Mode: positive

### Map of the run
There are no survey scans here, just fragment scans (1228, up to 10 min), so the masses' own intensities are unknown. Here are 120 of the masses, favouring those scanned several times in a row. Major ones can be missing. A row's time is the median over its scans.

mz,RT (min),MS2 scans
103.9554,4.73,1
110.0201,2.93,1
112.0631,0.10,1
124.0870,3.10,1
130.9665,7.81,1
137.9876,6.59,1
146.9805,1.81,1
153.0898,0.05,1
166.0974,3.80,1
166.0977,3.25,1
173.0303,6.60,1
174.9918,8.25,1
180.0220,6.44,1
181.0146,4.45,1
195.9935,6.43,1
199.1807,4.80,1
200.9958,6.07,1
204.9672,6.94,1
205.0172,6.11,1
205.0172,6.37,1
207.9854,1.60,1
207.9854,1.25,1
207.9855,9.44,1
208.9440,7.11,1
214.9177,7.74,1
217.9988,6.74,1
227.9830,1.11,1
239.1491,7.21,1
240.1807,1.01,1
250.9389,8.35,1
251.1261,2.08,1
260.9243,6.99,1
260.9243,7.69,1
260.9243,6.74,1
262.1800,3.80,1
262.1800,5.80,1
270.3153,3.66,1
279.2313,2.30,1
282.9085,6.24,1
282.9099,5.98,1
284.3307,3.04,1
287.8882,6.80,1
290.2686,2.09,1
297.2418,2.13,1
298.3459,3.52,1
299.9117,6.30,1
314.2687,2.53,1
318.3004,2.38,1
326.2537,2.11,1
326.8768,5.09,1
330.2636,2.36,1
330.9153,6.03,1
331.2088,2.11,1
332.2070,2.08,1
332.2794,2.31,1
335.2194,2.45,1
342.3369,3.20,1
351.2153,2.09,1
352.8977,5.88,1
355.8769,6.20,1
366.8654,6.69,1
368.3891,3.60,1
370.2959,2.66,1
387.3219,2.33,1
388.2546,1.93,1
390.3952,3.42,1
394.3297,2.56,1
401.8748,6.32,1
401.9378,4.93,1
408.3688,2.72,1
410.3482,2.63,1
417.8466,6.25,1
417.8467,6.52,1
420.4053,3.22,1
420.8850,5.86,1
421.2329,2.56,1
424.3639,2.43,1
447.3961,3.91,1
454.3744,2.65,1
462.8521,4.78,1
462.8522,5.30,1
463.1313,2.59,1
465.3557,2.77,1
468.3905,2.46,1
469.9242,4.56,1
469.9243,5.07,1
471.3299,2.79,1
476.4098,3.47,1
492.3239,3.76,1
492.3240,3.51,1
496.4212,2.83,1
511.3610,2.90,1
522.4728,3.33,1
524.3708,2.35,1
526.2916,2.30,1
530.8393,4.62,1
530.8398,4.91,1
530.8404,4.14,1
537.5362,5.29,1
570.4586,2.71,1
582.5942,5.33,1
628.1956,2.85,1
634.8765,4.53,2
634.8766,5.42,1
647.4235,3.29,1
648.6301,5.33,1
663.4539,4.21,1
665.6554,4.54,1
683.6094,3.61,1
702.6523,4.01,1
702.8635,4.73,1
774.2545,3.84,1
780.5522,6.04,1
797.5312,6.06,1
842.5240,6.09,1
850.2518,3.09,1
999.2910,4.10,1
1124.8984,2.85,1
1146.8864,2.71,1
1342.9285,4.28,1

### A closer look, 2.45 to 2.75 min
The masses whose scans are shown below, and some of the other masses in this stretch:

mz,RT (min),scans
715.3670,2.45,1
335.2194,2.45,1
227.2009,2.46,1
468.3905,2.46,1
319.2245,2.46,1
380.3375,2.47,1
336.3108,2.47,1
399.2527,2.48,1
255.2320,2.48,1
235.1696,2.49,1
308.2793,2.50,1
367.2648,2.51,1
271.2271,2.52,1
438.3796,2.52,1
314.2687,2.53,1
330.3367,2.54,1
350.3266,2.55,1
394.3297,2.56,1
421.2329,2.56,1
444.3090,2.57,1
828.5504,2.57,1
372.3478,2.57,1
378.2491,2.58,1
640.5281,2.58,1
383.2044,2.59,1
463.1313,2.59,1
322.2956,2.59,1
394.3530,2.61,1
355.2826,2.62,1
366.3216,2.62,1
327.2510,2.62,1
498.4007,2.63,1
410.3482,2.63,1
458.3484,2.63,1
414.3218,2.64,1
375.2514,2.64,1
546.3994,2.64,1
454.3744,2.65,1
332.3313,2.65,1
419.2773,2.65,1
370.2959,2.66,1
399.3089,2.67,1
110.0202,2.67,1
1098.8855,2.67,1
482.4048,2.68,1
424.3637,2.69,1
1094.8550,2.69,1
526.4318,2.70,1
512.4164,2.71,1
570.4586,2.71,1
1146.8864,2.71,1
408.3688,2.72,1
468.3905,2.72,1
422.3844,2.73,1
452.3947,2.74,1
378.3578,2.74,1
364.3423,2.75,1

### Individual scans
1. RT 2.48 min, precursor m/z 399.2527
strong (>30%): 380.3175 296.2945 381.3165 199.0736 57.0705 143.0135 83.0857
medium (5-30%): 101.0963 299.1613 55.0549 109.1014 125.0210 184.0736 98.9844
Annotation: Likely Tri(butoxyethyl)phosphate, CCCCOCCOP(=O)(OCCOCCCC)OCCOCCCC (C18H39O7P, [M+H]+).

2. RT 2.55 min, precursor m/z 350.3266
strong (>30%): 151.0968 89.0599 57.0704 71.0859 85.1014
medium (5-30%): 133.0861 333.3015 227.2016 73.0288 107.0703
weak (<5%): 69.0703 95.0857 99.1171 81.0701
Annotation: [M+NH4]+ of C19H40O4; a weak lead is 2-[2-(2-tridecoxyethoxy)ethoxy]ethanol, CCCCCCCCCCCCCOCCOCCOCCO or something close to it. (p = 0.52).
Structure candidates for C19H40O4 [M+NH4]+, most likely first: 35% 2-[2-(2-tridecoxyethoxy)ethoxy]ethanol, CCCCCCCCCCCCCOCCOCCOCCO; 7% 2-[2-[2-(11-methyldodecoxy)ethoxy]ethoxy]ethanol, CC(C)CCCCCCCCCCOCCOCCOCCO; 58% something else
Assigned peaks: 57.0704 = C4H9+; 69.0703 = C5H9+; 71.0859 = C5H11+; 73.0288 = C3H5O2+; 85.1014 = C6H13+; 95.0857 = C7H11+; 99.1171 = C7H15+; 107.0703 = C4H11O3+; 151.0968 = C6H15O4+ (loss of C13H29N); 333.3015 = C19H41O4+ (loss of NH3)

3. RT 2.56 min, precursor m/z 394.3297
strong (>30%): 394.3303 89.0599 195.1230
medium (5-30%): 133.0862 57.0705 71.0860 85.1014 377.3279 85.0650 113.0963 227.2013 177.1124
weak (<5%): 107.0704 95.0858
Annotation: Ion formula C22H45NNaO3+; adduct and structure open. Another ion of the same compound would help confirm this. (p = 0.96).
Assigned peaks: 57.0705 = C4H9+; 71.0860 = C5H11+; 85.0650 = C5H9O+; 85.1014 = C6H13+; 95.0858 = C7H11+; 107.0704 = C4H11O3+; 113.0963 = C7H13O+; 227.2013 = C14H27O2+ (loss of C8H18NNaO); 394.3303 = C22H45NNaO3+ (precursor)

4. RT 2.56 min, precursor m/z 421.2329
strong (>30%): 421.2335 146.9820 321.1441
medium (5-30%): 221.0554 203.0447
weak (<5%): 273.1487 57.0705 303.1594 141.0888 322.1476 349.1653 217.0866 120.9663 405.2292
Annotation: Appears at about the same time as scan 1, and together they fit one molecule, C18H39O7P, as [M+H]+ there and [M+Na]+ here. That would make the ion C18H39NaO7P+.
Structure candidates for C18H39O7P [M+Na]+, most likely first: 17% Tri(butoxyethyl)phosphate, CCCCOCCOP(=O)(OCCOCCCC)OCCOCCCC; 83% something else
Assigned peaks: 57.0705 = C4H9+; 141.0888 = C6H14NaO2+; 146.9820 = C2H5NaO4P+; 203.0447 = C6H13NaO4P+; 221.0554 = C6H15NaO5P+; 321.1441 = C12H27NaO6P+ (loss of C6H12O); 421.2335 = C18H39NaO7P+ (precursor)

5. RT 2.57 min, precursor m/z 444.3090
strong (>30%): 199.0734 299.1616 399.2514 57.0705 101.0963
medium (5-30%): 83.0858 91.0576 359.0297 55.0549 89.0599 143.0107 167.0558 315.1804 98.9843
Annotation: Likely formula C20H43O7P ([M+NH4]+, ion C20H47NO7P+). (p = 0.85).
Assigned peaks: 55.0549 = C4H7+; 57.0705 = C4H9+; 83.0858 = C6H11+; 89.0599 = C4H9O2+; 98.9843 = H4O4P+; 101.0963 = C6H13O+; 143.0107 = C2H8O5P+; 199.0734 = C6H16O5P+; 299.1616 = C12H28O6P+ (loss of C8H19NO); 399.2514 = C18H40O7P+ (loss of C2H7N)

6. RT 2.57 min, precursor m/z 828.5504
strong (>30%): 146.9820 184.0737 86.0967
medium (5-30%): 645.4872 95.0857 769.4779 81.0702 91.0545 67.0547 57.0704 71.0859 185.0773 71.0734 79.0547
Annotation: Best ion formula, uncertain: C46H80NNaO8P+. (p = 0.85). Class: Glycerophospholipids.
Assigned peaks: 57.0704 = C4H9+; 67.0547 = C5H7+; 71.0859 = C5H11+; 79.0547 = C6H7+; 81.0702 = C6H9+; 86.0967 = C5H12N+; 91.0545 = C7H7+; 95.0857 = C7H11+; 146.9820 = C2H5NaO4P+; 769.4779 = C43H71NaO8P+ (loss of C3H9N)

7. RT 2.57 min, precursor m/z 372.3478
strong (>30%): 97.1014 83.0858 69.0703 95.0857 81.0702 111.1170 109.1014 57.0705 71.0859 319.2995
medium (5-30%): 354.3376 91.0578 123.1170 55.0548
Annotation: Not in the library, but it fragments like FA 22:1 amide offset by +34.0055 = +H2O2. Likely C22H45NO3, observed as [M+H]+. The link is tentative.
Assigned peaks: 55.0548 = C4H7+; 57.0705 = C4H9+; 69.0703 = C5H9+; 71.0859 = C5H11+; 81.0702 = C6H9+; 83.0858 = C6H11+; 95.0857 = C7H11+; 97.1014 = C7H13+; 109.1014 = C8H13+; 111.1170 = C8H15+; 123.1170 = C9H15+

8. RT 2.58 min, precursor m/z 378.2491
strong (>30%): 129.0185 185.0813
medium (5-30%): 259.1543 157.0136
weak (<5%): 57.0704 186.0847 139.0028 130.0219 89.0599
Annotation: Neutral formula C18H32O7 ([M+NH4]+); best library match Tributyl citrate, SMILES CCCCOC(=O)CC(O)(CC(=O)OCCCC)C(=O)OCCCC.
Assigned peaks: 57.0704 = C4H9+ (*CCCC); 129.0185 = C5H5O4+; 157.0136 = C6H5O5+; 185.0813 = C9H13O4+; 259.1543 = C13H23O5+ (loss of C5H13NO2)

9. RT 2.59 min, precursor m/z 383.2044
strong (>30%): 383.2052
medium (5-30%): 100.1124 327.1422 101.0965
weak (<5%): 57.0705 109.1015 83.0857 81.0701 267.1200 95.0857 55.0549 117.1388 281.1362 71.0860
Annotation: Comes out with scan 8, and together they fit one molecule, C18H32O7, as [M+NH4]+ there and [M+Na]+ here. The ion is then C18H32NaO7+.
Assigned peaks: 55.0549 = C4H7+; 57.0705 = C4H9+; 71.0860 = C5H11+; 81.0701 = C6H9+; 83.0857 = C6H11+; 95.0857 = C7H11+; 101.0965 = C6H13O+; 109.1015 = C8H13+; 267.1200 = C12H20NaO5+ (loss of C6H12O2); 281.1362 = C13H22NaO5+ (loss of C5H10O2); 327.1422 = C14H24NaO7+ (loss of C4H8); 383.2052 = C18H32NaO7+ (precursor)

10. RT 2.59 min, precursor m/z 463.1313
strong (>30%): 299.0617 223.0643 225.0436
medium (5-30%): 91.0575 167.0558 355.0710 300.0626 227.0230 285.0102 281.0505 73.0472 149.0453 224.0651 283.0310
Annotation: Likely siloxane background ion. (p = 0.99)

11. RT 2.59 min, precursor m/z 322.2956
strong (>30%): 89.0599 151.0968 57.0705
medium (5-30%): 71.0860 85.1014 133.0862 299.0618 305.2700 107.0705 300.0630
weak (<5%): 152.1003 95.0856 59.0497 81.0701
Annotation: Likely formula C17H36O4 ([M+NH4]+, ion C17H40NO4+). (p = 0.98).
Structure candidates for C17H36O4 [M+NH4]+, most likely first: 56% 2-[2-(2-undecoxyethoxy)ethoxy]ethanol, CCCCCCCCCCCOCCOCCOCCO; 44% something else
Assigned peaks: 57.0705 = C4H9+; 71.0860 = C5H11+; 85.1014 = C6H13+; 107.0705 = C4H11O3+; 151.0968 = C6H15O4+ (loss of C11H25N); 305.2700 = C17H37O4+ (loss of NH3)

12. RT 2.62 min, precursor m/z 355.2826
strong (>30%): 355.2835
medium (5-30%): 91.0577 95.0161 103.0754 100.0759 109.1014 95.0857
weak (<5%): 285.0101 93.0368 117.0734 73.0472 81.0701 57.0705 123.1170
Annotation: Appears at about the same time as scan 2, and the two masses fit one molecule, C19H40O4, as [M+NH4]+ there and [M+Na]+ here. From this scan alone: Formula: undetermined. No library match.

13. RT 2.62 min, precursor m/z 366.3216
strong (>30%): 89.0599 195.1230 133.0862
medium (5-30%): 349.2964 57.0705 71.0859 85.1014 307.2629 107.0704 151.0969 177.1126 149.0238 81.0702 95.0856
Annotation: [M+NH4]+ of C19H40O5; a weak lead is 2-[2-[2-(2-undecoxyethoxy)ethoxy]ethoxy]ethanol, CCCCCCCCCCCOCCOCCOCCOCCO or something close to it. (p = 0.52). Class: Organooxygen compounds.
Structure candidates for C19H40O5 [M+NH4]+, most likely first: 31% 2-[2-[2-(2-undecoxyethoxy)ethoxy]ethoxy]ethanol, CCCCCCCCCCCOCCOCCOCCOCCO; 4% 2-[2-[2-[2-(9-methyldecoxy)ethoxy]ethoxy]ethoxy]ethanol, CC(C)CCCCCCCCOCCOCCOCCOCCO; 65% something else
Assigned peaks: 57.0705 = C4H9+; 71.0859 = C5H11+; 81.0702 = C6H9+; 85.1014 = C6H13+; 95.0856 = C7H11+; 107.0704 = C4H11O3+; 151.0969 = C6H15O4+; 195.1230 = C8H19O5+ (loss of C11H25N); 349.2964 = C19H41O5+ (loss of NH3)

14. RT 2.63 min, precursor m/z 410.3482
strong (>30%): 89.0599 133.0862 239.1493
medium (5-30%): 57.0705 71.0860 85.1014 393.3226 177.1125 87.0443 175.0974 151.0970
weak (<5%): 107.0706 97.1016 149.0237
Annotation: [M+NH4]+ of C21H44O6; a weak lead is 2-[2-[2-[2-(2-undecoxyethoxy)ethoxy]ethoxy]ethoxy]ethanol, CCCCCCCCCCCOCCOCCOCCOCCOCCO or something close to it. (p = 0.53).
Structure candidates for C21H44O6 [M+NH4]+, most likely first: 34% 2-[2-[2-[2-(2-undecoxyethoxy)ethoxy]ethoxy]ethoxy]ethanol, CCCCCCCCCCCOCCOCCOCCOCCOCCO; 6% CC(C)CCCCCCCCOCCOCCOCCOCCOCCO; 5% CCCCCCCC(C)CCOCCOCCOCCOCCOCCO; 5% CCC(C)CCCCCCCOCCOCCOCCOCCOCCO; 50% something else
Assigned peaks: 57.0705 = C4H9+; 71.0860 = C5H11+; 85.1014 = C6H13+; 87.0443 = C4H7O2+; 97.1016 = C7H13+; 107.0706 = C4H11O3+; 151.0970 = C6H15O4+; 175.0974 = C8H15O4+; 239.1493 = C10H23O6+ (loss of C11H25N); 393.3226 = C21H45O6+ (loss of NH3)

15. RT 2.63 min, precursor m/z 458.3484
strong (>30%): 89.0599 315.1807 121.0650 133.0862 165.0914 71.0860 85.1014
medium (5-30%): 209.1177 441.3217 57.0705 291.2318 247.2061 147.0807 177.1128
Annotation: Likely formula C25H44O6 ([M+NH4]+, ion C25H48NO6+). (p = 0.98). Class: Benzene and substituted derivatives.
Structure candidates for C25H44O6 [M+NH4]+, most likely first: 28% CCCCCCC(C)(C)c1ccc(OCCOCCOCCOCCOCCO)cc1; 14% CCCCCCCCCc1ccc(OCCOCCOCCOCCOCCO)cc1; 58% something else
Assigned peaks: 57.0705 = C4H9+; 71.0860 = C5H11+; 85.1014 = C6H13+; 121.0650 = C8H9O+; 147.0807 = C10H11O+; 165.0914 = C10H13O2+; 209.1177 = C12H17O3+; 247.2061 = C17H27O+; 315.1807 = C16H27O6+ (loss of C9H21N); 441.3217 = C25H45O6+ (loss of NH3)

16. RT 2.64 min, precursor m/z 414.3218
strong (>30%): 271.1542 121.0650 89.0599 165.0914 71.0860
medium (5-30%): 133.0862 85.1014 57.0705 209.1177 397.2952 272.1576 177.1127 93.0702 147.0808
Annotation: [M+NH4]+ of C23H40O5; a weak lead is nonoxynol 4, CCCCCCCCCc1ccc(OCCOCCOCCOCCO)cc1 or something close to it. (p = 0.51).
Assigned peaks: 57.0705 = C4H9+; 71.0860 = C5H11+; 85.1014 = C6H13+; 93.0702 = C7H9+; 121.0650 = C8H9O+; 147.0808 = C10H11O+; 165.0914 = C10H13O2+; 209.1177 = C12H17O3+; 271.1542 = C14H23O5+ (loss of C9H21N); 397.2952 = C23H41O5+ (loss of NH3)

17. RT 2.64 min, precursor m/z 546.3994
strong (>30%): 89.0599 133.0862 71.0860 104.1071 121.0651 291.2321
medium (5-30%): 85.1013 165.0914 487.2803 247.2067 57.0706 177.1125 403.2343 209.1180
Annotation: Ion formula C29H56NO8+; adduct and structure open. (p = 1.00).
Assigned peaks: 57.0706 = C4H9+; 71.0860 = C5H11+; 85.1013 = C6H13+; 121.0651 = C8H9O+; 165.0914 = C10H13O2+; 209.1180 = C12H17O3+; 247.2067 = C17H27O+; 291.2321 = C19H31O2+; 403.2343 = C20H35O8+ (loss of C9H21N)

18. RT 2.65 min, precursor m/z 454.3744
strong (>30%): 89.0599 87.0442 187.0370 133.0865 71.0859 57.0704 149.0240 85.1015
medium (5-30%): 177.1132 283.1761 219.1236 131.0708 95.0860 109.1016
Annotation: [M+NH4]+ of C23H48O7; a weak lead is CCCCCCCCCCCOCCOCCOCCOCCOCCOCCO or something close to it. (p = 0.61).
Assigned peaks: 57.0704 = C4H9+; 71.0859 = C5H11+; 85.1015 = C6H13+; 87.0442 = C4H7O2+; 89.0599 = C4H9O2+; 95.0860 = C7H11+; 109.1016 = C8H13+; 131.0708 = C6H11O3+; 133.0865 = C6H13O3+; 177.1132 = C8H17O4+; 219.1236 = C10H19O5+; 283.1761 = C12H27O7+ (loss of C11H25N)

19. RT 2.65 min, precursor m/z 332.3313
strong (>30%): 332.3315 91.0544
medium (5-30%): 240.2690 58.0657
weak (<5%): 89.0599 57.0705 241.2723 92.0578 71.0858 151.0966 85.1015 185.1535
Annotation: Benzyl-dimethyl-tetradecylammonium, CCCCCCCCCCCCCC[N+](C)(C)Cc1ccccc1 or a close isomer (C23H42N, [M]+). (p = 0.96).
Assigned peaks: 57.0705 = C4H9+; 58.0657 = C3H8N+; 71.0858 = C5H11+; 91.0544 = C7H7+; 240.2690 = C16H34N+ (loss of C7H8); 332.3315 = C23H42N+ (precursor)

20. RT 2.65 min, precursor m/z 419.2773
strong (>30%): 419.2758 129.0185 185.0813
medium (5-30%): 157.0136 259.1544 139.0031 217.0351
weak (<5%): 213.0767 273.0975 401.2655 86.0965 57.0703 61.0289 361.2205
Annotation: Comes out with scan 16, and together they fit one molecule, C23H40O5, as [M+NH4]+ there and [M+Na]+ here. Without that clue: Best ion formula, uncertain: C20H39N2O7+. Another ion of the same compound would help confirm this. (p = 0.60).
Assigned peaks: 57.0703 = C4H9+; 86.0965 = C5H12N+; 129.0185 = C5H5O4+; 157.0136 = C6H5O5+; 185.0813 = C9H13O4+; 213.0767 = C10H13O5+; 217.0351 = C8H9O7+; 259.1544 = C13H23O5+ (loss of C7H16N2O2); 401.2655 = C20H37N2O6+ (loss of H2O); 419.2758 = C20H39N2O7+ (precursor)

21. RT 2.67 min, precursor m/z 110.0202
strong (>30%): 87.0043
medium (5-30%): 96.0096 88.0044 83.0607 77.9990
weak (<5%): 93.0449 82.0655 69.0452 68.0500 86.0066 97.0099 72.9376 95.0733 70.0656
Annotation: Likely inorganic or metal-containing ion. This scan alone may not settle the call. (p = 0.90)

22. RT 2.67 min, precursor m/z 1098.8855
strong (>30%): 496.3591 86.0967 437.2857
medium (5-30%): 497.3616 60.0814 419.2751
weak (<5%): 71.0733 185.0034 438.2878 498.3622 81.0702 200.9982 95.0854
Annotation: Formula: undetermined. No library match.

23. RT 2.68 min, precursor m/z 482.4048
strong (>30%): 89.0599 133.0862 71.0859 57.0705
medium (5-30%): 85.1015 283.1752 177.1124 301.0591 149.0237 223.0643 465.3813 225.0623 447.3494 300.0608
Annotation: Likely formula C25H52O7 ([M+NH4]+, ion C25H56NO7+). (p = 0.96).
Assigned peaks: 57.0705 = C4H9+; 71.0859 = C5H11+; 85.1015 = C6H13+; 283.1752 = C12H27O7+ (loss of C13H29N); 465.3813 = C25H53O7+ (loss of NH3)

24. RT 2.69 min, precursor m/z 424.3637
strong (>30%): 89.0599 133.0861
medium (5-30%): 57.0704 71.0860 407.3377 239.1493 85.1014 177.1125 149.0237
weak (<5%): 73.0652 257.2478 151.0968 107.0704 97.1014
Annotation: [M+NH4]+ of C22H46O6; a weak lead is Laureth-5, CCCCCCCCCCCCOCCOCCOCCOCCOCCO or something close to it. (p = 0.61).
Assigned peaks: 57.0704 = C4H9+; 71.0860 = C5H11+; 73.0652 = C4H9O+; 85.1014 = C6H13+; 239.1493 = C10H23O6+ (loss of C12H27N); 407.3377 = C22H47O6+ (loss of NH3)

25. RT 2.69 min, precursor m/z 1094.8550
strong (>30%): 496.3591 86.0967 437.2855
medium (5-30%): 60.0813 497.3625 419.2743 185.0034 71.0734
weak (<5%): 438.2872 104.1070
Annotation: Formula: undetermined. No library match.

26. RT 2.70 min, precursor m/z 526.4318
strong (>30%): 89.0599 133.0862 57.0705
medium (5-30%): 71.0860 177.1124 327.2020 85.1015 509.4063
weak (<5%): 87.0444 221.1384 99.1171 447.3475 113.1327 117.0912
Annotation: [M+NH4]+ of C27H56O8; a weak lead is CCCCCCCCCCCCCOCCOCCOCCOCCOCCOCCOCCO or something close to it. (p = 0.69). Class: Organooxygen compounds.
Assigned peaks: 57.0705 = C4H9+; 71.0860 = C5H11+; 85.1015 = C6H13+; 327.2020 = C14H31O8+ (loss of C13H29N); 509.4063 = C27H57O8+ (loss of NH3)

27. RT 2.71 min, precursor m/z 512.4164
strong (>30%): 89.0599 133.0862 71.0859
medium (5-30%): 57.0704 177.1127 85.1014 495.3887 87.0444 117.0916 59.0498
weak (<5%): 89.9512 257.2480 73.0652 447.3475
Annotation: [M+NH4]+ of C26H54O8; a weak lead is Dodecylheptaglycol, CCCCCCCCCCCCOCCOCCOCCOCCOCCOCCOCCO or something close to it. (p = 0.52).
Structure candidates for C26H54O8 [M+NH4]+, most likely first: 32% Dodecylheptaglycol, CCCCCCCCCCCCOCCOCCOCCOCCOCCOCCOCCO; 68% something else
Assigned peaks: 57.0704 = C4H9+; 59.0498 = C3H7O+; 71.0859 = C5H11+; 73.0652 = C4H9O+; 85.1014 = C6H13+; 87.0444 = C4H7O2+; 89.0599 = C4H9O2+; 117.0916 = C6H13O2+; 133.0862 = C6H13O3+; 177.1127 = C8H17O4+; 257.2480 = C16H33O2+; 495.3887 = C26H55O8+ (loss of NH3)

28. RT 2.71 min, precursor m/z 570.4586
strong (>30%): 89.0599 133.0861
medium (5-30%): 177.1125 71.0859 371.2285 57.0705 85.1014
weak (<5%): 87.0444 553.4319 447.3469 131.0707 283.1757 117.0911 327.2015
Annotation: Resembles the [M+NH4]+ spectrum of Polidocanol (CCCCCCCCCCCCOCCOCCOCCOCCOCCOCCOCCOCCOCCO, m/z 600.4681); the precursor differs by -CH2O. Formula C29H60O9, [M+NH4]+. Treat the relationship as a lead only.
Assigned peaks: 57.0705 = C4H9+; 71.0859 = C5H11+; 85.1014 = C6H13+; 87.0444 = C4H7O2+; 89.0599 = C4H9O2+; 117.0911 = C6H13O2+; 131.0707 = C6H11O3+; 133.0861 = C6H13O3+; 177.1125 = C8H17O4+; 283.1757 = C12H27O7+; 327.2015 = C14H31O8+; 553.4319 = C29H61O9+ (loss of NH3)

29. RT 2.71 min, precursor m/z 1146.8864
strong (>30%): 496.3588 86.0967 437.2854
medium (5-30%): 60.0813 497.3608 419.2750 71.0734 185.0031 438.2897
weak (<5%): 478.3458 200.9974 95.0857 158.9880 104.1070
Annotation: Formula: undetermined. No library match.

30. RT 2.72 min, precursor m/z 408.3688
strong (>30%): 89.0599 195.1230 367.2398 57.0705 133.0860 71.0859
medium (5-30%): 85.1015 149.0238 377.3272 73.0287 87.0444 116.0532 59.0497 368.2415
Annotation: [M+NH4]+ of C22H46O5; a weak lead is 2-[2-[2-(2-tetradecoxyethoxy)ethoxy]ethoxy]ethanol, CCCCCCCCCCCCCCOCCOCCOCCOCCO or something close to it. (p = 0.52).
Structure candidates for C22H46O5 [M+NH4]+, most likely first: 38% 2-[2-[2-(2-tetradecoxyethoxy)ethoxy]ethoxy]ethanol, CCCCCCCCCCCCCCOCCOCCOCCOCCO; 62% something else
Assigned peaks: 57.0705 = C4H9+; 59.0497 = C3H7O+; 71.0859 = C5H11+; 73.0287 = C3H5O2+; 85.1015 = C6H13+; 87.0444 = C4H7O2+; 195.1230 = C8H19O5+; 377.3272 = C21H45O5+ (loss of CH5N)

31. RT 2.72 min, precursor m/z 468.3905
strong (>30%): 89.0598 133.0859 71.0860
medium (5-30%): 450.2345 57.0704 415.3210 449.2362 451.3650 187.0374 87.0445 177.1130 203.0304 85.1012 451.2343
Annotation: [M+NH4]+ of C24H50O7; a weak lead is Hexaethylene glycol monododecyl ether, CCCCCCCCCCCCOCCOCCOCCOCCOCCOCCO or something close to it. (p = 0.52).
Structure candidates for C24H50O7 [M+NH4]+, most likely first: 33% Hexaethylene glycol monododecyl ether, CCCCCCCCCCCCOCCOCCOCCOCCOCCOCCO; 67% something else
Assigned peaks: 57.0704 = C4H9+; 71.0860 = C5H11+; 85.1012 = C6H13+; 87.0445 = C4H7O2+; 451.3650 = C24H51O7+ (loss of NH3)

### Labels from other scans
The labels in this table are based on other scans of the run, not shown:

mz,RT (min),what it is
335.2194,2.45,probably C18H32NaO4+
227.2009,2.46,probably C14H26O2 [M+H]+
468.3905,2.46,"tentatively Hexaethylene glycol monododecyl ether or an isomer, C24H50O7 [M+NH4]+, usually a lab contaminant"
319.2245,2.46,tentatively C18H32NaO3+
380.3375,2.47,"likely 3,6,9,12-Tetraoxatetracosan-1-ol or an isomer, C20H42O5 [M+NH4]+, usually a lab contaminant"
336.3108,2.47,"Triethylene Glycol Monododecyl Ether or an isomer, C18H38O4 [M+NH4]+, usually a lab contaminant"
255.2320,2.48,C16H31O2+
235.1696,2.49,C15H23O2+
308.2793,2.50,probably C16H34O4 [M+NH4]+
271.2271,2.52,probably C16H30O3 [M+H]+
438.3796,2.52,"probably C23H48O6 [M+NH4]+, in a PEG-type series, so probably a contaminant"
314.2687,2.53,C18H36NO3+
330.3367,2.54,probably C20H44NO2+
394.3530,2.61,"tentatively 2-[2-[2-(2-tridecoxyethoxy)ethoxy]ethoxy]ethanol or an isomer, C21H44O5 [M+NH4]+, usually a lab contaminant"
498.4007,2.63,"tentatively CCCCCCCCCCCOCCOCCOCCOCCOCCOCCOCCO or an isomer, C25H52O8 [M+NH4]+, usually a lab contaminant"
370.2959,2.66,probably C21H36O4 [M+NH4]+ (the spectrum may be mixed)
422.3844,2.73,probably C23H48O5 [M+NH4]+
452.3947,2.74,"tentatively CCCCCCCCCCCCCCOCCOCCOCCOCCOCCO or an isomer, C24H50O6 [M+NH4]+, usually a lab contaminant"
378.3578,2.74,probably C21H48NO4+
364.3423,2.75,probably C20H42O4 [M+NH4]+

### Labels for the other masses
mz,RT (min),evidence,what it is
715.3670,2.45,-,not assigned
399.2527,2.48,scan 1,"likely Tri(butoxyethyl)phosphate, C18H39O7P [M+H]+, usually a lab contaminant"
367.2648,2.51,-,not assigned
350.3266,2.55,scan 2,"tentatively 2-[2-(2-tridecoxyethoxy)ethoxy]ethanol or an isomer, C19H40O4 [M+NH4]+, usually a lab contaminant"
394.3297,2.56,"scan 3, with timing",probably [M+Na]+ of the molecule that gives 372.3478 (C22H45NO3)
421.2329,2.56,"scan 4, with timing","probably [M+Na]+ of the molecule that gives 399.2527 (likely Tri(butoxyethyl)phosphate), usually a lab contaminant"
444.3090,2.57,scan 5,probably C20H43O7P [M+NH4]+
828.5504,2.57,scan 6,tentatively C46H80NNaO8P+
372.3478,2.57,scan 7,probably C22H45NO3 [M+H]+
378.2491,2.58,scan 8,"putatively Tributyl citrate, C18H32O7 [M+NH4]+, usually a lab contaminant"
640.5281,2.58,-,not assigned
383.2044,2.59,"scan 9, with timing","probably [M+Na]+ of the molecule that gives 378.2491 (putatively Tributyl citrate), usually a lab contaminant"
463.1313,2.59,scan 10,probably a siloxane background ion
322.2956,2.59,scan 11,"probably C17H36O4 [M+NH4]+, in a PEG-type series, so probably a contaminant"
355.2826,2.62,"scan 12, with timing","probably [M+Na]+ of the molecule that gives 350.3266 (tentatively 2-[2-(2-tridecoxyethoxy)ethoxy]ethanol or an isomer), usually a lab contaminant"
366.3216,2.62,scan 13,"tentatively 2-[2-[2-(2-undecoxyethoxy)ethoxy]ethoxy]ethanol or an isomer, C19H40O5 [M+NH4]+, usually a lab contaminant"
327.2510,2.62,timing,"probably [M+Na]+ of the molecule that gives 322.2956 (C17H36O4), in a PEG-type series, so probably a contaminant"
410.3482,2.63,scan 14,"tentatively 2-[2-[2-[2-(2-undecoxyethoxy)ethoxy]ethoxy]ethoxy]ethanol or an isomer, C21H44O6 [M+NH4]+, usually a lab contaminant"
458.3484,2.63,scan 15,probably C25H44O6 [M+NH4]+
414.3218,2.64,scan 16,"tentatively nonoxynol 4 or an isomer, C23H40O5 [M+NH4]+, usually a lab contaminant"
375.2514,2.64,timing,probably [M+Na]+ of the molecule that gives 370.2959 (C21H36O4)
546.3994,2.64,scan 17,C29H56NO8+
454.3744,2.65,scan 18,"tentatively CCCCCCCCCCCOCCOCCOCCOCCOCCOCCO or an isomer, C23H48O7 [M+NH4]+, usually a lab contaminant"
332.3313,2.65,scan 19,"Benzyl-dimethyl-tetradecylammonium or an isomer, C23H42N [M]+, usually a lab contaminant"
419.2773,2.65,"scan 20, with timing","tentatively C20H39N2O7+, though it may just be [M+Na]+ of the molecule that gives 414.3218 (tentatively nonoxynol 4 or an isomer), usually a lab contaminant"
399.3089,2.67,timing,"probably [M+Na]+ of the molecule that gives 394.3530 (C21H44O5), usually a lab contaminant"
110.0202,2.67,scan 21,probably an inorganic or metal-containing ion
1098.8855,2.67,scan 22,not assigned
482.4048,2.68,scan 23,"probably C25H52O7 [M+NH4]+, in a PEG-type series, so probably a contaminant"
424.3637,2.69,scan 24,"tentatively Laureth-5 or an isomer, C22H46O6 [M+NH4]+, usually a lab contaminant"
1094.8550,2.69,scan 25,not assigned
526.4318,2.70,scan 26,"tentatively CCCCCCCCCCCCCOCCOCCOCCOCCOCCOCCOCCO or an isomer, C27H56O8 [M+NH4]+, usually a lab contaminant"
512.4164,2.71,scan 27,"tentatively Dodecylheptaglycol or an isomer, C26H54O8 [M+NH4]+, usually a lab contaminant"
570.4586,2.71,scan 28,"probably C29H60O9 [M+NH4]+, in a PEG-type series, so probably a contaminant"
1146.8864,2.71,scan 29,not assigned
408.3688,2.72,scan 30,"tentatively 2-[2-[2-(2-tetradecoxyethoxy)ethoxy]ethoxy]ethanol or an isomer, C22H46O5 [M+NH4]+, usually a lab contaminant"
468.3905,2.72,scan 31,"tentatively Hexaethylene glycol monododecyl ether or an isomer, C24H50O7 [M+NH4]+, usually a lab contaminant"

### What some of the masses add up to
- At 2.48 min, 2 masses probably come from one molecule, likely Tri(butoxyethyl)phosphate (C18H39O7P), usually a lab contaminant: 399.2527 [M+H]+ and 421.2329 [M+Na]+.
- At 2.55 min, 2 masses probably come from one molecule, tentatively 2-[2-(2-tridecoxyethoxy)ethoxy]ethanol or an isomer (C19H40O4), usually a lab contaminant: 350.3266 [M+NH4]+ and 355.2826 [M+Na]+.
- At 2.57 min, 2 masses probably come from one molecule, C22H45NO3: 372.3478 [M+H]+ and 394.3297 [M+Na]+.
- At 2.58 min, 2 masses probably come from one molecule, putatively Tributyl citrate (C18H32O7), usually a lab contaminant: 378.2491 [M+NH4]+ and 383.2044 [M+Na]+.
- At 2.59 min, 2 masses probably come from one molecule, C17H36O4, in a PEG-type series, so probably a contaminant: 322.2956 [M+NH4]+ and 327.2510 [M+Na]+.
- At 2.61 min, 2 masses probably come from one molecule, tentatively 2-[2-[2-(2-tridecoxyethoxy)ethoxy]ethoxy]ethanol or an isomer (C21H44O5), usually a lab contaminant: 394.3530 [M+NH4]+ and 399.3089 [M+Na]+.
- At 2.66 min, 2 masses probably come from one molecule, C21H36O4: 370.2959 [M+NH4]+ and 375.2514 [M+Na]+.